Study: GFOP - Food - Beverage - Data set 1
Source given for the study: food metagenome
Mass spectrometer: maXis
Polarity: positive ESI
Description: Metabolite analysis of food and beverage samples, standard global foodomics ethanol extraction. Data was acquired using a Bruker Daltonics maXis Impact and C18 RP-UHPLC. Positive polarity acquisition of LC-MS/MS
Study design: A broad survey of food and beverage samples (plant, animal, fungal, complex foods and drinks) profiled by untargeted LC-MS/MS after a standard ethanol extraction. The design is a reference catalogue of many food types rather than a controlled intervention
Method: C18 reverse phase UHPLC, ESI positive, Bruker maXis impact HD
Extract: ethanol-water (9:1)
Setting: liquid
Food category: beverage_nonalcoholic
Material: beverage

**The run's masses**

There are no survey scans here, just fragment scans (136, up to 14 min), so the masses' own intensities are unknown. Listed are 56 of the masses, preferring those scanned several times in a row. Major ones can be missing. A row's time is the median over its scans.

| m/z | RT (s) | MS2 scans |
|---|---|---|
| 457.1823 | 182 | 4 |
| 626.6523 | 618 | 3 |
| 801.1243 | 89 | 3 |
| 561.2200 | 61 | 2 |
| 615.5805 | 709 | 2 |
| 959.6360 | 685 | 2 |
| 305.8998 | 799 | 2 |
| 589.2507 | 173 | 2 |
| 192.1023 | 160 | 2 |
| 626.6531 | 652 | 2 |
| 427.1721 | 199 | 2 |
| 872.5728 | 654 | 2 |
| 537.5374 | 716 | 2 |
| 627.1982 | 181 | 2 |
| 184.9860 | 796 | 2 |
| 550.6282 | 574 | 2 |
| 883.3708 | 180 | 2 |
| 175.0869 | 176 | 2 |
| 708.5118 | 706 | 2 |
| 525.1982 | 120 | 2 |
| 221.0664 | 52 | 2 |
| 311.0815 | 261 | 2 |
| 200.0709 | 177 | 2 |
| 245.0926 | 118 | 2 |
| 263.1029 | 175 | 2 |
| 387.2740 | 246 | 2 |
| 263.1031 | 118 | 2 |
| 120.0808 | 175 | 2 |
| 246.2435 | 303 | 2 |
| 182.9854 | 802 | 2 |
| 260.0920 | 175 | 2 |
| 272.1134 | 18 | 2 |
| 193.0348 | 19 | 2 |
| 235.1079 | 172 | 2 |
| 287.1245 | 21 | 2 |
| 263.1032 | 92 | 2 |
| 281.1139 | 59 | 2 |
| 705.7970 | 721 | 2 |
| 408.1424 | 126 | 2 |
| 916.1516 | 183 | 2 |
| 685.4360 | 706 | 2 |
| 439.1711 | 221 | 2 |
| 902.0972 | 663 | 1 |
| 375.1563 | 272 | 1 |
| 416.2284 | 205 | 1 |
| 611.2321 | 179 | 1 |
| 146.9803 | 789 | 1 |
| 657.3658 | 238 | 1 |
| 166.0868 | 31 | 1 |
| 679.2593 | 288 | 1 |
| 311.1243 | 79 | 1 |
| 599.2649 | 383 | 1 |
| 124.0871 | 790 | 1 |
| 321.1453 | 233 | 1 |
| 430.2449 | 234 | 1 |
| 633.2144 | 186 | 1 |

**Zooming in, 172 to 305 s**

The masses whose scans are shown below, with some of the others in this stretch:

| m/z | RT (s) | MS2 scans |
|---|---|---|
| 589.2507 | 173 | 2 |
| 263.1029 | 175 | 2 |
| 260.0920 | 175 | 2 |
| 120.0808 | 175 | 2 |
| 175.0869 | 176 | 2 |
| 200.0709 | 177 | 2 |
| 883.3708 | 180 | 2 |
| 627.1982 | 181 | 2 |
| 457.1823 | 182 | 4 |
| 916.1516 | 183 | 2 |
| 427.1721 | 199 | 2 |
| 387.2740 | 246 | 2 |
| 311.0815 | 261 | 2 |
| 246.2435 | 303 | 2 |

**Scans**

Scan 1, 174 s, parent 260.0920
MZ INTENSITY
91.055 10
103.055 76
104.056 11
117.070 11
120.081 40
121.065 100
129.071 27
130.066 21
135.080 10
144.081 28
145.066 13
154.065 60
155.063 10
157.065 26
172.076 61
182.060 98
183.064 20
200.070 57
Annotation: C14H14NO4+; most likely C14H13NO4 as [M+H]+. No structure assigned. (p = 0.99).
Assigned peaks:
200.070 C12H10NO2+
182.060 C12H8NO+
172.076 C11H10NO+
157.065 C11H9O+
154.065 C11H8N+
145.066 C10H9O+
144.081 C10H10N+
135.080 C9H11O+
130.066 C9H8N+
129.071 C10H9+
121.065 C8H9O+
120.081 C8H10N+
117.070 C9H9+
103.055 C8H7+
91.055 C7H7+
Possible structures for C14H13NO4 [M+H]+ (probability):
methyl 2-(2,5-dioxopyrrol-1-yl)-3-phenylpropanoate, COC(=O)C(Cc1ccccc1)N1C(=O)C=CC1=O, p=0.39
none of these, p=0.61

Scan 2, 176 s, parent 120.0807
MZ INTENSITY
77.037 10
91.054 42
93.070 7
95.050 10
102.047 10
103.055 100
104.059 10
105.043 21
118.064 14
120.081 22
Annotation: Composition C8H10N+; not identified further. (p = 1.00).
Assigned peaks:
120.081 C8H10N+ precursor
103.055 C8H7+
93.070 C7H9+
91.054 C7H7+

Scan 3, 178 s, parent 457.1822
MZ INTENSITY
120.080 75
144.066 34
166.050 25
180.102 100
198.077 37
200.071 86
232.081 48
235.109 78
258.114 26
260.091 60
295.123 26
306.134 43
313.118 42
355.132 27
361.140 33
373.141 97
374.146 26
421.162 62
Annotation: C20H29N2O10+; most likely C20H28N2O10 as [M+H]+. No structure assigned. (p = 0.97). Class: Carboxylic acids and derivatives.
Assigned peaks:
421.162 C20H25N2O8+
373.141 C19H21N2O6+
361.140 C18H21N2O6+
313.118 C17H17N2O4+
306.134 C16H20NO5+
260.091 C14H14NO4+
258.114 C15H16NO3+
235.109 C12H15N2O3+
232.081 C9H14NO6+
200.071 C12H10NO2+
198.077 C9H12NO4+
180.102 C10H14NO2+
166.050 C8H8NO3+
144.066 C6H10NO3+
120.080 C8H10N+
Possible structures for C20H28N2O10 [M+H]+ (probability):
COC(=O)C(Cc1ccccc1)NC(=O)C(CC(=O)O)NCC(=O)C(O)C(O)C(O)CO (in silico), p=0.17
COC(=O)C(Cc1ccccc1)NC(=O)C(N)CC(=O)OC(C=O)C(O)C(O)C(O)CO, p=0.05
COC(=O)C(Cc1ccccc1)NC(=O)C(N)CC(=O)OCC(=O)C(O)C(O)C(O)CO, p=0.03
none of these, p=0.75

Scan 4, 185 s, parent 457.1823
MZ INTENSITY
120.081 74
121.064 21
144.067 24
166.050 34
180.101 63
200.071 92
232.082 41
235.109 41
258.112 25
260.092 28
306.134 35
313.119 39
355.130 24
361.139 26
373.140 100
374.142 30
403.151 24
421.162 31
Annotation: C20H29N2O10+; most likely C20H28N2O10 as [M+H]+. No structure assigned. (p = 0.97).
Assigned peaks:
421.162 C20H25N2O8+
403.151 C20H23N2O7+
373.140 C19H21N2O6+
361.139 C18H21N2O6+
355.130 C19H19N2O5+
313.119 C17H17N2O4+
306.134 C16H20NO5+
260.092 C14H14NO4+
258.112 C15H16NO3+
235.109 C12H15N2O3+
232.082 C9H14NO6+
200.071 C12H10NO2+
180.101 C10H14NO2+
166.050 C8H8NO3+
144.067 C6H10NO3+
121.064 C8H9O+
120.081 C8H10N+
Possible structures for C20H28N2O10 [M+H]+ (probability):
COC(=O)C(Cc1ccccc1)NC(=O)C(CC(=O)O)NCC(=O)C(O)C(O)C(O)CO (in silico), p=0.17
COC(=O)C(Cc1ccccc1)NC(=O)C(N)CC(=O)OC(C=O)C(O)C(O)C(O)CO, p=0.05
COC(=O)C(Cc1ccccc1)NC(=O)C(N)CC(=O)OCC(=O)C(O)C(O)C(O)CO, p=0.03
none of these, p=0.75

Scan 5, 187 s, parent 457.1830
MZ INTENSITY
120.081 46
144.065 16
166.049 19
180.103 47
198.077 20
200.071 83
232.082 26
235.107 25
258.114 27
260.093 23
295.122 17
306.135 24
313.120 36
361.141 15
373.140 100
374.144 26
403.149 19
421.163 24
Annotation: C20H29N2O10+; most likely C20H28N2O10 as [M+H]+. No structure assigned. (p = 0.97). Class: Carboxylic acids and derivatives.
Assigned peaks:
421.163 C20H25N2O8+
403.149 C20H23N2O7+
373.140 C19H21N2O6+
361.141 C18H21N2O6+
313.120 C17H17N2O4+
306.135 C16H20NO5+
295.122 C18H17NO3+•
260.093 C14H14NO4+
258.114 C15H16NO3+
235.107 C12H15N2O3+
232.082 C9H14NO6+
200.071 C12H10NO2+
198.077 C9H12NO4+
180.103 C10H14NO2+
166.049 C8H8NO3+
144.065 C6H10NO3+
120.081 C8H10N+
Possible structures for C20H28N2O10 [M+H]+ (probability):
COC(=O)C(Cc1ccccc1)NC(=O)C(CC(=O)O)NCC(=O)C(O)C(O)C(O)CO (in silico), p=0.17
COC(=O)C(Cc1ccccc1)NC(=O)C(N)CC(=O)OC(C=O)C(O)C(O)C(O)CO, p=0.05
COC(=O)C(Cc1ccccc1)NC(=O)C(N)CC(=O)OCC(=O)C(O)C(O)C(O)CO, p=0.03
none of these, p=0.75

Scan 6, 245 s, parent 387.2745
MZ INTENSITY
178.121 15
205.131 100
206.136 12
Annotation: Composition C20H36N4NaO2+; not identified further. (p = 0.98).
Assigned peaks:
205.131 C10H18N2NaO+
178.121 C9H17NNaO+

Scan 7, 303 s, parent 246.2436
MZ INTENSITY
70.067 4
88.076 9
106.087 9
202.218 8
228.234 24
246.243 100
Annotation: Composition C14H32NO2+; not identified further. (p = 1.00).
Assigned peaks:
246.243 C14H32NO2+ precursor
228.234 C14H30NO+
202.218 C12H28NO+

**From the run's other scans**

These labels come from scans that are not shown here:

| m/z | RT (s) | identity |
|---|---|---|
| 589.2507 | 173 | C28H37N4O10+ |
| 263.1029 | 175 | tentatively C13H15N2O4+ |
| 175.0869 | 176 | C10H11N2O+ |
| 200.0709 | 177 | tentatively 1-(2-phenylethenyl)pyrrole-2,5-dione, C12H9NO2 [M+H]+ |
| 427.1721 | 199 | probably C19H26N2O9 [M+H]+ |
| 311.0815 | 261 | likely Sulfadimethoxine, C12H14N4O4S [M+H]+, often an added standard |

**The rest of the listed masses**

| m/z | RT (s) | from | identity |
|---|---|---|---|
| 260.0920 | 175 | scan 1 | probably C14H13NO4 [M+H]+ |
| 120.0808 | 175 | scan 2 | C8H10N+ |
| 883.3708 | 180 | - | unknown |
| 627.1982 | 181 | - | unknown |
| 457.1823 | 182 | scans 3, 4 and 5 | probably C20H28N2O10 [M+H]+ |
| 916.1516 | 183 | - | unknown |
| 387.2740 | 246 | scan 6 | C20H36N4NaO2+ |
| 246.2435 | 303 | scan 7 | C14H32NO2+ |